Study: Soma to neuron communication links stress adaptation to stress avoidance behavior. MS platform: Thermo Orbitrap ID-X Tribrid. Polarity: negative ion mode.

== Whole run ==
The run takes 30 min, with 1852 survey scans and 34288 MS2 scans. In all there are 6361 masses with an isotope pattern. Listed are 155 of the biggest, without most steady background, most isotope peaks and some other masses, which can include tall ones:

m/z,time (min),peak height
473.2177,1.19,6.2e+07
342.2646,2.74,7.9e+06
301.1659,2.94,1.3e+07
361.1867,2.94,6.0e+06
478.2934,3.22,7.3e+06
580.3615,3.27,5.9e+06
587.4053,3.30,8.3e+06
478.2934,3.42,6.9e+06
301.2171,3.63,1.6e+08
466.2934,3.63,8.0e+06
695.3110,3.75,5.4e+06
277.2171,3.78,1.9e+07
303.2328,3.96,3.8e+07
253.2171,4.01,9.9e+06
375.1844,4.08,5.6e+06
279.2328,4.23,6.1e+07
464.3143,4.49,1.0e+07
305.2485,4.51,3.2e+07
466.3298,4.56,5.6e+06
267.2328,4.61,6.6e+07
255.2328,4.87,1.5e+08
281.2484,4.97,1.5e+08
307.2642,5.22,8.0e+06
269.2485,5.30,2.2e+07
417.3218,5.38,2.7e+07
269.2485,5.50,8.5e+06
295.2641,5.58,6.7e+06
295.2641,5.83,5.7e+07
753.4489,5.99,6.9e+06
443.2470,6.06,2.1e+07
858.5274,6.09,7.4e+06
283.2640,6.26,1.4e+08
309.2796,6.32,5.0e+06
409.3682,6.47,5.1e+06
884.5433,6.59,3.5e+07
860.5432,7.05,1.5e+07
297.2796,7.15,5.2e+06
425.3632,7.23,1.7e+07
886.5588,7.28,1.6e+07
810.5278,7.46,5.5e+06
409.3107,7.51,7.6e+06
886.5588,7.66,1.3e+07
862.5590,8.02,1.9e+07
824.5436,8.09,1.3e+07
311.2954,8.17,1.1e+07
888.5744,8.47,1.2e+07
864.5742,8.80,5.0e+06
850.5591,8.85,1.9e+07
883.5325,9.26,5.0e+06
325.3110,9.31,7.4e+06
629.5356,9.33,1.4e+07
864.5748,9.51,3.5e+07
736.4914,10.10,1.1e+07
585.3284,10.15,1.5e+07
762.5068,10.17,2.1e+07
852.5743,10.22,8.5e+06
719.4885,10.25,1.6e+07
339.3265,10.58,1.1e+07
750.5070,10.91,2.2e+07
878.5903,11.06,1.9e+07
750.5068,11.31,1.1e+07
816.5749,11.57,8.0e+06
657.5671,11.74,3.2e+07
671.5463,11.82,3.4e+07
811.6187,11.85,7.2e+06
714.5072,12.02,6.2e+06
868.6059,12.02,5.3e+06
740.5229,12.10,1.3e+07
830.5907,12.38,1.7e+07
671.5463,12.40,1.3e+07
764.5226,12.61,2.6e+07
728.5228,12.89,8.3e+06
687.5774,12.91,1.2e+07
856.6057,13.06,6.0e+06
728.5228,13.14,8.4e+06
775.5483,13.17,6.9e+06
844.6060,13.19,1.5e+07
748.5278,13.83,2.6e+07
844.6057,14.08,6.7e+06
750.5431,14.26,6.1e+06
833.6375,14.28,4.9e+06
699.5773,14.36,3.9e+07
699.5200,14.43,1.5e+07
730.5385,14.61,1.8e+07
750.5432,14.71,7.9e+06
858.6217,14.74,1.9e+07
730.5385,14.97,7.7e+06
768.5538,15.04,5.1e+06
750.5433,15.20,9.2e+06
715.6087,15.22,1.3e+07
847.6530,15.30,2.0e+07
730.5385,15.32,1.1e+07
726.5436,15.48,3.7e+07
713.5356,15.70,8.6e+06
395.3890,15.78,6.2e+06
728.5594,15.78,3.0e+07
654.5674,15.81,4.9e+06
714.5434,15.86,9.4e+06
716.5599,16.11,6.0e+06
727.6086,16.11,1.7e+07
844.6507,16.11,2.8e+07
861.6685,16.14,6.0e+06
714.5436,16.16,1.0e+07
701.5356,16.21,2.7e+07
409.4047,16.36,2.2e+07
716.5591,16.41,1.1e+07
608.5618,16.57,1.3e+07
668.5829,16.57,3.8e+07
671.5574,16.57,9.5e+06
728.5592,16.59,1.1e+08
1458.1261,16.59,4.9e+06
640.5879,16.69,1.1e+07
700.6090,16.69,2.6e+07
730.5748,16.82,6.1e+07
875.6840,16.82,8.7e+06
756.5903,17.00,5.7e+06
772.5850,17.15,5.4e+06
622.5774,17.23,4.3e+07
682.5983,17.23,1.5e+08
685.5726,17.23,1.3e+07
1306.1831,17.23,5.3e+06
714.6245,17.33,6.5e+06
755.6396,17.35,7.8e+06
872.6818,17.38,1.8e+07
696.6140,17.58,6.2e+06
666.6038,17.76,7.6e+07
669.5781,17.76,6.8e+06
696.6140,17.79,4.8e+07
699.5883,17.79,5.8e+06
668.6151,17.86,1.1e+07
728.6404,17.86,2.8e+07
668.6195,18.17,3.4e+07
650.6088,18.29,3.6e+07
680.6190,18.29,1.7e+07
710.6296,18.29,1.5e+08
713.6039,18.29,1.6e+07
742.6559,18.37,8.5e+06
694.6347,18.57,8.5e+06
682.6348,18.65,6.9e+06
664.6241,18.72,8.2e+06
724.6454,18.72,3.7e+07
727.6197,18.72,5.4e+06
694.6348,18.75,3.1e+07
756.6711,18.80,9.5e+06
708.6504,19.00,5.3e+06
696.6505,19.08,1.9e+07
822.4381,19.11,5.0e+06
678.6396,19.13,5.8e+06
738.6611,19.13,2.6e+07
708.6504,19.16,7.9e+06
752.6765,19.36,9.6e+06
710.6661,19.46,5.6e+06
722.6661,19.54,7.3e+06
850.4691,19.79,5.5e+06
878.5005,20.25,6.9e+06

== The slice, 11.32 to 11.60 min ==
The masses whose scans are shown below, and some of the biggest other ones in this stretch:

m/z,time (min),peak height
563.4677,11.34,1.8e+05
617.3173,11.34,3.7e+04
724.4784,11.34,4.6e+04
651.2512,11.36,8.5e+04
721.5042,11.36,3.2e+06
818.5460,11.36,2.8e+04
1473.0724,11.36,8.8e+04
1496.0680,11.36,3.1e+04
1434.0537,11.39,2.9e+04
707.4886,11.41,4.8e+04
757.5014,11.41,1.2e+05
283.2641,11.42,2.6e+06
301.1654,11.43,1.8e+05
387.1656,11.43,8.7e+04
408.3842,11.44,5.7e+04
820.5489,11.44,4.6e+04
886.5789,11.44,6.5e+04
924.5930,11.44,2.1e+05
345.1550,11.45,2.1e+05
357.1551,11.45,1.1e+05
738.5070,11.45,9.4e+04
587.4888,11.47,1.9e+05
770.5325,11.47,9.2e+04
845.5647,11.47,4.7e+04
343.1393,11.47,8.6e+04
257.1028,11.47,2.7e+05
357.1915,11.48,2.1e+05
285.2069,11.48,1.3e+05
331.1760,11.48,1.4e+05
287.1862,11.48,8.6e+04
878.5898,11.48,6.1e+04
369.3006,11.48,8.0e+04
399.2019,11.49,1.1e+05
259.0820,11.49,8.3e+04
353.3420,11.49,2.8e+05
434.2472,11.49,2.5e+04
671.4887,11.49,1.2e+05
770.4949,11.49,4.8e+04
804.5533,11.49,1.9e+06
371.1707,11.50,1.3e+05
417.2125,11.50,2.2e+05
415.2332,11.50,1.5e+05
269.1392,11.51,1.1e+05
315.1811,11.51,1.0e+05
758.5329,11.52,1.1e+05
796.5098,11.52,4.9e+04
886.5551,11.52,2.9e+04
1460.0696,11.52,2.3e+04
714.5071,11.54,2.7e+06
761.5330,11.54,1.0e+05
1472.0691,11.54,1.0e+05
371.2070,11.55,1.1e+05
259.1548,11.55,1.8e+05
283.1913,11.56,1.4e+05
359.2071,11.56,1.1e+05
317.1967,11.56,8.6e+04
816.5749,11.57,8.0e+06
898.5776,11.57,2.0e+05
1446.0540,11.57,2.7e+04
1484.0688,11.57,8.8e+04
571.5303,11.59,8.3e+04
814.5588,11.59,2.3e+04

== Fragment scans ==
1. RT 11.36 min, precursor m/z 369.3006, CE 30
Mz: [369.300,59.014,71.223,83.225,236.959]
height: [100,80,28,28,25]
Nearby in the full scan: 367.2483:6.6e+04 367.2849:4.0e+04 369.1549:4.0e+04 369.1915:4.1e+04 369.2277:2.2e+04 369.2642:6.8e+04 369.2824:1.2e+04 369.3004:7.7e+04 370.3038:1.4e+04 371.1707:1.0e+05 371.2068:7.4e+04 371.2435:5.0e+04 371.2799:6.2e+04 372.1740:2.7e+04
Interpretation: Composition C22H41O4-; not identified further. This scan alone may not settle the call. The spectrum may be mixed.

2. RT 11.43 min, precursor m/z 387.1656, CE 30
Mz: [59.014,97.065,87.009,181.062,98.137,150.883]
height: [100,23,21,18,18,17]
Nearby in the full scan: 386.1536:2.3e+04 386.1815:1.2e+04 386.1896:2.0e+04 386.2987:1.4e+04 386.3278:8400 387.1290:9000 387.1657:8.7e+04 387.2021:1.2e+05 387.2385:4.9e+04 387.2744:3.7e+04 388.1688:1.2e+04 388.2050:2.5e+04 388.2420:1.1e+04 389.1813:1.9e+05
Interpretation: Composition C18H27O9-; not identified further. Confidence 0.98.

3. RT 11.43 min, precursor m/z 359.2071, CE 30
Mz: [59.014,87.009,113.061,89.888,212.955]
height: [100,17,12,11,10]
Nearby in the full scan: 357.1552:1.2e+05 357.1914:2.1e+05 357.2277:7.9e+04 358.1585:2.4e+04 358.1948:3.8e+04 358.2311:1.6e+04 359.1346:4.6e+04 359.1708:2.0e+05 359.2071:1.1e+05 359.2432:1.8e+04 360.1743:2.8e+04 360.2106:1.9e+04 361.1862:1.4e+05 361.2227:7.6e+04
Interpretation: Composition C18H31O7-; not identified further. Confidence 0.96.

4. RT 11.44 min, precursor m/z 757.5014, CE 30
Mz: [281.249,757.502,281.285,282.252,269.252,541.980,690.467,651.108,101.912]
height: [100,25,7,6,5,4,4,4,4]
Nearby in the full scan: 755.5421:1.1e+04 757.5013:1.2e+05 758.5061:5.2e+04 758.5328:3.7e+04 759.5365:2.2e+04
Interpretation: Ion C41H74O10P-, likely [M-H]- of C41H75O10P; structure open. Confidence 0.72. Class: Glycerophospholipids.

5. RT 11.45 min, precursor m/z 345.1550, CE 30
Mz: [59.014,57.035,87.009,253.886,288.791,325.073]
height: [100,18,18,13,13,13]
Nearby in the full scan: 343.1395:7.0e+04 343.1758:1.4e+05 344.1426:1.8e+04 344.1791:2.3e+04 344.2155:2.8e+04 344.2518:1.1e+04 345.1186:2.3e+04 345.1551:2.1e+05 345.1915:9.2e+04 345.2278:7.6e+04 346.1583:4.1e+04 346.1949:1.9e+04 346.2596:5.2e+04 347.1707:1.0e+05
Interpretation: Composition C16H25O8-; not identified further. Confidence 0.97.

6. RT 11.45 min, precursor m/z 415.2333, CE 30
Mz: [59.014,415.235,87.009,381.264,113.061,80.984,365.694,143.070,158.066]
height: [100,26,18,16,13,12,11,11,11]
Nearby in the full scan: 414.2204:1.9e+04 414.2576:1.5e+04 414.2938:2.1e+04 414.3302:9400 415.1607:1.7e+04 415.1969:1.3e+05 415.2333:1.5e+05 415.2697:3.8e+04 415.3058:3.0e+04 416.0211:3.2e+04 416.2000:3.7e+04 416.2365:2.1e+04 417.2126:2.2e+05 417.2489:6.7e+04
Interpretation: Composition C21H35O8-; not identified further. Confidence 0.98.

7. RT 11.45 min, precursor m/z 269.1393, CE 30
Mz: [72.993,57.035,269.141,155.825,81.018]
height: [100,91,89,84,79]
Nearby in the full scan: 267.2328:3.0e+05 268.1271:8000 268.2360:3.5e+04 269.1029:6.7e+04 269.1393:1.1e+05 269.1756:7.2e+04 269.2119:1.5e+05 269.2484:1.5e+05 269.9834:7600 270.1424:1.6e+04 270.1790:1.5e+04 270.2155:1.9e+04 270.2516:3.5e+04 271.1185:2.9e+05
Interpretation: Fragments: 72.993 C2HO3-, 57.035 C3H5O-. Ion formula probably C14H21O5-. Confidence 0.72. The spectrum may be mixed.

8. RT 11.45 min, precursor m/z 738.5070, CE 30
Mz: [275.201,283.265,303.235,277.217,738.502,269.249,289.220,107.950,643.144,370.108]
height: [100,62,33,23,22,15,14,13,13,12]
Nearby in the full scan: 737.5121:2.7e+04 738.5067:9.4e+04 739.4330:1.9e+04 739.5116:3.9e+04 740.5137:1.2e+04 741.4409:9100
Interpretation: Ion C41H73NO8P-, likely [M-H]- of C41H74NO8P; structure open. Confidence 0.98. Class: Glycerophospholipids.

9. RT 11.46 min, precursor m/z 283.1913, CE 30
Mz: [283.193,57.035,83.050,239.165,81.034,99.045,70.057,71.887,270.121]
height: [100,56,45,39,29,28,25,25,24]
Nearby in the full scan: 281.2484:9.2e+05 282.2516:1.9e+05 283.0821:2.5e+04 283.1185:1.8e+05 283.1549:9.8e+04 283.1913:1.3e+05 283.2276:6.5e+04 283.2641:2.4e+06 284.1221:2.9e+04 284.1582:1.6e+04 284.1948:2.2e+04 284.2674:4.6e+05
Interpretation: Composition C16H27O4-; not identified further. Confidence 0.99.

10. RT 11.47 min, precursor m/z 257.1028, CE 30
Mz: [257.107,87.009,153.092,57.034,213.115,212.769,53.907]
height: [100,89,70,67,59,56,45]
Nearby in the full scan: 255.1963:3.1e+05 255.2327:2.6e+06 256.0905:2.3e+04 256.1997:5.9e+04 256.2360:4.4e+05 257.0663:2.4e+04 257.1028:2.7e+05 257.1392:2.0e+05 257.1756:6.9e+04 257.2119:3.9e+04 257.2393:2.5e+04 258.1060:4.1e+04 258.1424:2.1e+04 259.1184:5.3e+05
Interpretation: Composition C12H17O6-; not identified further. Confidence 0.99.

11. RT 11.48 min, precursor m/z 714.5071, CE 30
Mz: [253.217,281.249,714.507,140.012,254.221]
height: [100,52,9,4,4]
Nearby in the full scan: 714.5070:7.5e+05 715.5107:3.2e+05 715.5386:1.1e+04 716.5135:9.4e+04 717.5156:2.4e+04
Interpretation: phosphatidylethanolamine; PE 16:1_18:1; C39H74NO8P; [M-H]-.

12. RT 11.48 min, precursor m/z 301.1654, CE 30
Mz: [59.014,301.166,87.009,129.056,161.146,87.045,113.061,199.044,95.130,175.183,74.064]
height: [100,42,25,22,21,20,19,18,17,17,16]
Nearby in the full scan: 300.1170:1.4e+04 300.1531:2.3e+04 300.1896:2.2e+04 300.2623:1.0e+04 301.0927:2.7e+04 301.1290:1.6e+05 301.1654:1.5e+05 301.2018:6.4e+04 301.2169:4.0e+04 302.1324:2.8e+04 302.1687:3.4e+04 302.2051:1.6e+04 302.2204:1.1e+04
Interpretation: Assigned product ions: 129.056 C6H9O3-, 87.045 C4H7O2-, 87.009 C3H3O3-, 59.014 C2H3O2-. Composition C15H25O6-; not identified further. Confidence 0.90.

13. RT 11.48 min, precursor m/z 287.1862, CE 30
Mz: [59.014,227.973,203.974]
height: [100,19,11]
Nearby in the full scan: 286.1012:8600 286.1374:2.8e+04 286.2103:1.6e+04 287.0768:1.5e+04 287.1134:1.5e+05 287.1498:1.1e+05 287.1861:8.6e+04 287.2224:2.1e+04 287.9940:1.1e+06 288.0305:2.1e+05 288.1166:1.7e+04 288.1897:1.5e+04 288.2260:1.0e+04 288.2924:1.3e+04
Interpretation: Composition C15H27O5-; not identified further. Another ion of the same compound would help confirm this. Confidence 0.91.

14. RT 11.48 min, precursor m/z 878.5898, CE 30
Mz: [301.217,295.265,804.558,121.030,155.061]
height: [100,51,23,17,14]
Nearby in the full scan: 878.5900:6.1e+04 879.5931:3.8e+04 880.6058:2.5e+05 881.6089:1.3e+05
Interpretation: Lipid: PC 19:1_20:5 (C47H82NO8P, [M+CH3COO]-).

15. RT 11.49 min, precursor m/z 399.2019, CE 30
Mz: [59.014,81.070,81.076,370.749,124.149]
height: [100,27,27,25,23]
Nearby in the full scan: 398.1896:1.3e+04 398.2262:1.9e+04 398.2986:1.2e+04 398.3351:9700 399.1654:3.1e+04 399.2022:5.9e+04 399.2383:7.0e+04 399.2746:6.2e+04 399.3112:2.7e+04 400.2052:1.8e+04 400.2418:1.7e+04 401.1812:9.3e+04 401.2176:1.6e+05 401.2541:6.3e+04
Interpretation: Assigned ions: 81.070 C6H9-, 59.014 C2H3O2-. Composition C20H31O8-; not identified further. Confidence 0.93.

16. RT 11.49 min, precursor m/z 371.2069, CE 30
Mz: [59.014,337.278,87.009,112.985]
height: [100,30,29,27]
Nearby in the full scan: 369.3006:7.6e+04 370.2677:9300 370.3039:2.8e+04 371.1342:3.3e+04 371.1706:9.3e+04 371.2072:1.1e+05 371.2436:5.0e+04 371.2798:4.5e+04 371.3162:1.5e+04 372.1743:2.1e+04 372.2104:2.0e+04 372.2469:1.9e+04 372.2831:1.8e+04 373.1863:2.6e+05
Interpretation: Fragment formulas: 87.009 C3H3O3-, 59.014 C2H3O2-. Composition C19H31O7-; not identified further. Confidence 0.97.

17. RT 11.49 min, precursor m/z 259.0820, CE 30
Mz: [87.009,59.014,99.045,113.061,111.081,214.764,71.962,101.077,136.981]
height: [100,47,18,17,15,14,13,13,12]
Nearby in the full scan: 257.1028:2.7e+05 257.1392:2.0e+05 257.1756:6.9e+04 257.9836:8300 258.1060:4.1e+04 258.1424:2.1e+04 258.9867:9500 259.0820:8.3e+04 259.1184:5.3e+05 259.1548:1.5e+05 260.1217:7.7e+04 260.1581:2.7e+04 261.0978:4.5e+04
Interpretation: Composition C11H15O7-; not identified further. Confidence 0.99.

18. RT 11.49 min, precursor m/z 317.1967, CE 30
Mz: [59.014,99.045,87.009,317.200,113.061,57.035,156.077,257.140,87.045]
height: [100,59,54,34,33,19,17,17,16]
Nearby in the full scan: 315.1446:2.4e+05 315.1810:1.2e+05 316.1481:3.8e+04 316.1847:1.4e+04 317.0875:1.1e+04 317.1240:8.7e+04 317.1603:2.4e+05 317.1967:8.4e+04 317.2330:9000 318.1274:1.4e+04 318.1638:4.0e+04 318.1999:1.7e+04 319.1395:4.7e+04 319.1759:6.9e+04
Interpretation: Fragments: 99.045 C5H7O2-, 87.009 C3H3O3-, 59.014 C2H3O2-. Composition C16H29O6-; not identified further. Confidence 0.98.

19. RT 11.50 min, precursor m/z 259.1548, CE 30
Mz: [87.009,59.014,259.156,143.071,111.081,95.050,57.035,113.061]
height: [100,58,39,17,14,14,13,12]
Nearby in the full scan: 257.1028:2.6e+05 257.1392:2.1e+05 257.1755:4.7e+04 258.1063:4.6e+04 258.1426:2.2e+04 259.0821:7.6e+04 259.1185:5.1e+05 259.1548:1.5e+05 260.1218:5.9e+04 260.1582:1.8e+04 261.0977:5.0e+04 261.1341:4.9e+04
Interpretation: Assigned ions: 143.071 C7H11O3-, 111.081 C7H11O-, 95.050 C6H7O-, 87.009 C3H3O3-, 59.014 C2H3O2-, 57.035 C3H5O-. Composition C13H23O5-; not identified further. Confidence 1.00.

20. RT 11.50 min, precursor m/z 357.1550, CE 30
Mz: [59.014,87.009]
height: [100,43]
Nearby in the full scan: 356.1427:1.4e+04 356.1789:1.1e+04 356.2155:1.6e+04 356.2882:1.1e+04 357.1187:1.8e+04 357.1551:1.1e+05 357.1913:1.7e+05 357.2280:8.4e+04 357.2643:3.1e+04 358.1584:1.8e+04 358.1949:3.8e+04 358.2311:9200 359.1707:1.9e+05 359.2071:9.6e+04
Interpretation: Composition C17H25O8-; not identified further. Confidence 0.97.

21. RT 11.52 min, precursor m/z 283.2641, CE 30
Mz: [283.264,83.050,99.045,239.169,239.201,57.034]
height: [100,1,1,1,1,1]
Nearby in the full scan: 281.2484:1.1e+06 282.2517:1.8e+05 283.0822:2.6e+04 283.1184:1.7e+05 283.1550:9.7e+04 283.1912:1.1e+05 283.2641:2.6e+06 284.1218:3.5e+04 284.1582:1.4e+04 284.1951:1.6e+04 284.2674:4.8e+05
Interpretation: Composition C18H35O2-; not identified further. Confidence 1.00. Class: Fatty Acyls. May be an in-source fragment.

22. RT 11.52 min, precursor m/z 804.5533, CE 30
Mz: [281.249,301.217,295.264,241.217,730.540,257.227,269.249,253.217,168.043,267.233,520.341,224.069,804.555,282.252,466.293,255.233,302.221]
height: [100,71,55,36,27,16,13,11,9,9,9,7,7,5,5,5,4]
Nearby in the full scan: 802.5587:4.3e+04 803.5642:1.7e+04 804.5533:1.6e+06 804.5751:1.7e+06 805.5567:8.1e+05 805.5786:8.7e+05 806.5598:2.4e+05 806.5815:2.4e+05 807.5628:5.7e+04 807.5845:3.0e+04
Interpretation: Ion C46H79NO8P-, likely [M-H]- of C46H80NO8P; structure open. Confidence 0.96. Class: Glycerophospholipids.

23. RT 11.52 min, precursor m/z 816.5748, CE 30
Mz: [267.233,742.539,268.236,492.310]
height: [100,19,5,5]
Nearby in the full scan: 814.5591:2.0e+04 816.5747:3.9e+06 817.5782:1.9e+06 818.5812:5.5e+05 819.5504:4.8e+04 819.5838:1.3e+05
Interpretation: Fragment formulas: 742.539 C41H77NO8P-, 492.310 C24H47NO7P-, 267.233 C17H31O2-. Lipid: PC 17:1_17:1 (C42H80NO8P, [M+CH3COO]-).

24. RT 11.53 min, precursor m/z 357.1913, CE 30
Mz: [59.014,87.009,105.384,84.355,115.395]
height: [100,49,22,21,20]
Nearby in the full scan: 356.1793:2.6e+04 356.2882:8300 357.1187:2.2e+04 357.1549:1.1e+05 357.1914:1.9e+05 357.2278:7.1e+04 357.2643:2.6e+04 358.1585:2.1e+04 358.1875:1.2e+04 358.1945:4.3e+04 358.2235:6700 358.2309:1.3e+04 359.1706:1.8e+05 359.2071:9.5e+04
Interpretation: Composition C18H29O7-; not identified further. Confidence 0.97. The spectrum may be mixed.

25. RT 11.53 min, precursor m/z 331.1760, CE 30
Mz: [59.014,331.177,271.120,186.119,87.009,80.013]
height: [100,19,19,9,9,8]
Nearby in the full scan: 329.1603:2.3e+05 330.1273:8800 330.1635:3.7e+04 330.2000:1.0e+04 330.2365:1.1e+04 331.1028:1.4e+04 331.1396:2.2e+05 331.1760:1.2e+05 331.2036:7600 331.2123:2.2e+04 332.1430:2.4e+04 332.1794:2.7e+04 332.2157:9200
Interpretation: Composition C16H27O7-; not identified further. Confidence 0.98.

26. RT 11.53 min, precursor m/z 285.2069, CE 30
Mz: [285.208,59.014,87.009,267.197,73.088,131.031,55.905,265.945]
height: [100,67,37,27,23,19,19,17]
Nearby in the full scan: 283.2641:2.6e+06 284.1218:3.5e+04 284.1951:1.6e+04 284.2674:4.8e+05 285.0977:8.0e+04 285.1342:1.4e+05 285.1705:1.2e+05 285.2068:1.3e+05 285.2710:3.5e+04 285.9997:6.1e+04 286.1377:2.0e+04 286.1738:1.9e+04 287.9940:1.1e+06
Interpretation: Composition C16H29O4-; not identified further. Confidence 1.00.

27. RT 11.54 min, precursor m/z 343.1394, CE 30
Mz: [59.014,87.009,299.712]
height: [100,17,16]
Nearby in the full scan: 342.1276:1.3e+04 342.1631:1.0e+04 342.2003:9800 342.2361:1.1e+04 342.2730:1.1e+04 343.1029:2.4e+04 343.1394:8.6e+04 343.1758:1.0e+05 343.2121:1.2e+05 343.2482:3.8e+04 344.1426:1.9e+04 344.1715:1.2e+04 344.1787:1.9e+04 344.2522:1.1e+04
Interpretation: Fragment formulas: 87.009 C3H3O3-, 59.014 C2H3O2-. Composition C16H23O8-; not identified further. Confidence 0.91.

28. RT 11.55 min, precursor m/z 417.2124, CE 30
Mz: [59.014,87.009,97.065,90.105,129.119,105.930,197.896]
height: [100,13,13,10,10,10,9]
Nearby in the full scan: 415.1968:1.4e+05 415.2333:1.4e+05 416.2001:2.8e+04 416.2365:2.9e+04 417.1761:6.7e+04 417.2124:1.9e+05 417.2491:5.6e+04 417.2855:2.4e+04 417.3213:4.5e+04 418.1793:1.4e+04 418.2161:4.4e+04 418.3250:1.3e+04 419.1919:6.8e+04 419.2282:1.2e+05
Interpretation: Composition C20H33O9-; not identified further. Confidence 0.97.

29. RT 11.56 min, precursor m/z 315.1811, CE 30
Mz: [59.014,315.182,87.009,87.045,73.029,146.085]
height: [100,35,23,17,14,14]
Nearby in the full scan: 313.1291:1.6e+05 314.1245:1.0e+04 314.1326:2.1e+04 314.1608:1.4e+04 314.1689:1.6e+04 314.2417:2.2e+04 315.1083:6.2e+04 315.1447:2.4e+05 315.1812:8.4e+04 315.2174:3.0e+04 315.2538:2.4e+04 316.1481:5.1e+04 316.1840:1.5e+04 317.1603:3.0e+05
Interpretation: Composition C16H27O6-; not identified further. Confidence 0.99.

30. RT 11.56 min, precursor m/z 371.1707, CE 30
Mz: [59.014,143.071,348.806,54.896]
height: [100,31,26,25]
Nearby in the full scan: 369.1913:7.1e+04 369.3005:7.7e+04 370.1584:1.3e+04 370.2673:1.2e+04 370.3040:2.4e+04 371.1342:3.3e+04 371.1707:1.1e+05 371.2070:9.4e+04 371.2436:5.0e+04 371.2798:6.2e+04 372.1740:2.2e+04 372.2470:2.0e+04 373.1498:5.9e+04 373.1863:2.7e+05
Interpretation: Composition C18H27O8-; not identified further. Confidence 0.97.

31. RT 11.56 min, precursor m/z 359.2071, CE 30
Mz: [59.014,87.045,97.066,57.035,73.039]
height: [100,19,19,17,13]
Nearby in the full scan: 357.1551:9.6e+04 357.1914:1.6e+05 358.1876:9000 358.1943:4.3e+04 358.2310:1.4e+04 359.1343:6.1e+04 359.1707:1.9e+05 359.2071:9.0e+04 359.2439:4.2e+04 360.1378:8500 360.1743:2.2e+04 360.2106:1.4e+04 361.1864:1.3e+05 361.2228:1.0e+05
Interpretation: Composition C18H31O7-; not identified further. Confidence 0.90.

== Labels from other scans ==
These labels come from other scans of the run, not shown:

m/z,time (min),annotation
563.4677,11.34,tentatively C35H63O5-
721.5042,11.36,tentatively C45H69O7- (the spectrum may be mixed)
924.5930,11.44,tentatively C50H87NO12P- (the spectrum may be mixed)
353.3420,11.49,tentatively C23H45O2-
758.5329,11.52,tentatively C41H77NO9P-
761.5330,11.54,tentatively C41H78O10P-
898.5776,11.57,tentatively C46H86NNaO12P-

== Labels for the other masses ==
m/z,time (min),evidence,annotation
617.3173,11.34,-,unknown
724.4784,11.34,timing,probably [M+NO3]- of the molecule that gives 721.5042 (tentatively C43H66O5)
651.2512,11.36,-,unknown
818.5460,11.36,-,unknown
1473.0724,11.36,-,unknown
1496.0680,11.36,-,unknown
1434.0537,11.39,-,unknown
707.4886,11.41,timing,probably [M+HCOO]- of the molecule that gives 721.5042 (tentatively C43H66O5)
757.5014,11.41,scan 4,probably C41H75O10P [M-H]-
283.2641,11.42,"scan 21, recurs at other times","C18H35O2- (perhaps background, or a peak's tail)"
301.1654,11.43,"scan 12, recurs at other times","C15H25O6- (perhaps background, or a peak's tail)"
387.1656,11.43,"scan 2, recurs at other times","C18H27O9- (perhaps background, or a peak's tail)"
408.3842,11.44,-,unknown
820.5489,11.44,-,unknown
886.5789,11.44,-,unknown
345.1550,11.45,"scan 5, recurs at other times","C16H25O8- (perhaps background, or a peak's tail)"
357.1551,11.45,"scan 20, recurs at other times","C17H25O8- (perhaps background, or a peak's tail)"
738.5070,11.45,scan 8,probably C41H74NO8P [M-H]-
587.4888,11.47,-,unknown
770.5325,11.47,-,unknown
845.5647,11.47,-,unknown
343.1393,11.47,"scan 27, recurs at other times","C16H23O8- (perhaps background, or a peak's tail)"
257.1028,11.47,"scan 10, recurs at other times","C12H17O6- (perhaps background, or a peak's tail)"
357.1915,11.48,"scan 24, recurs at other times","C18H29O7- (the spectrum may be mixed) (perhaps background, or a peak's tail)"
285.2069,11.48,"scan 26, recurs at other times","C16H29O4- (perhaps background, or a peak's tail)"
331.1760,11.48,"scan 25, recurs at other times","C16H27O7- (perhaps background, or a peak's tail)"
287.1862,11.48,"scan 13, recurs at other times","probably C15H27O5- (perhaps background, or a peak's tail)"
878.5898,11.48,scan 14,"PC 19:1_20:5, C47H82NO8P [M+CH3COO]-"
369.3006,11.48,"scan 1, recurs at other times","probably C22H41O4- (the spectrum may be mixed) (perhaps background, or a peak's tail)"
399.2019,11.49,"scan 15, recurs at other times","C20H31O8- (perhaps background, or a peak's tail)"
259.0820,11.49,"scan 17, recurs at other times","C11H15O7- (perhaps background, or a peak's tail)"
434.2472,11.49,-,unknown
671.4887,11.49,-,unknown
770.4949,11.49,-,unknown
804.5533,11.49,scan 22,probably C46H80NO8P [M-H]-
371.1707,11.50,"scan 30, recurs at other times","C18H27O8- (perhaps background, or a peak's tail)"
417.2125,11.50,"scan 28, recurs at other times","C20H33O9- (perhaps background, or a peak's tail)"
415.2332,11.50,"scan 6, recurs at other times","C21H35O8- (perhaps background, or a peak's tail)"
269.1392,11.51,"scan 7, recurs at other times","tentatively C14H21O5- (the spectrum may be mixed) (perhaps background, or a peak's tail)"
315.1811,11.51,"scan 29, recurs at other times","C16H27O6- (perhaps background, or a peak's tail)"
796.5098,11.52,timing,probably [M-H+CH3COONa]- of the molecule that gives 714.5071 (PE 16:1_18:1)
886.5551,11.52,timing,probably [M-H+CH3COONa]- of the molecule that gives 804.5533 (C46H80NO8P)
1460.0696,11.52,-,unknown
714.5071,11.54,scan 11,"PE 16:1_18:1, C39H74NO8P [M-H]-"
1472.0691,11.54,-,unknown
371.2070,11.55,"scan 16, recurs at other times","C19H31O7- (perhaps background, or a peak's tail)"
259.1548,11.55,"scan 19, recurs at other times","C13H23O5- (perhaps background, or a peak's tail)"
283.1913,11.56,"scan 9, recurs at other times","C16H27O4- (perhaps background, or a peak's tail)"
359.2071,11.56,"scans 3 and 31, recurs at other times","C18H31O7- (perhaps background, or a peak's tail)"
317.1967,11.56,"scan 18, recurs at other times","C16H29O6- (perhaps background, or a peak's tail)"
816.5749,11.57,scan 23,"PC 17:1_17:1, C42H80NO8P [M+CH3COO]-"
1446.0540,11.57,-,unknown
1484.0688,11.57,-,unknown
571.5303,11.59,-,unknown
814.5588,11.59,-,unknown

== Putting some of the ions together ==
- At 11.36 min, 3 masses probably come from one molecule, C43H66O5: 721.5042 [M+CH3COO]-, 707.4886 [M+HCOO]- and 724.4784 [M+NO3]-.
- At 11.49 min, 2 masses probably come from one molecule, C46H80NO8P: 804.5533 [M-H]- and 886.5551 [M-H+CH3COONa]-.
- At 11.54 min, 2 masses probably come from one molecule, PE 16:1_18:1 (C39H74NO8P): 714.5071 [M-H]- and 796.5098 [M-H+CH3COONa]-.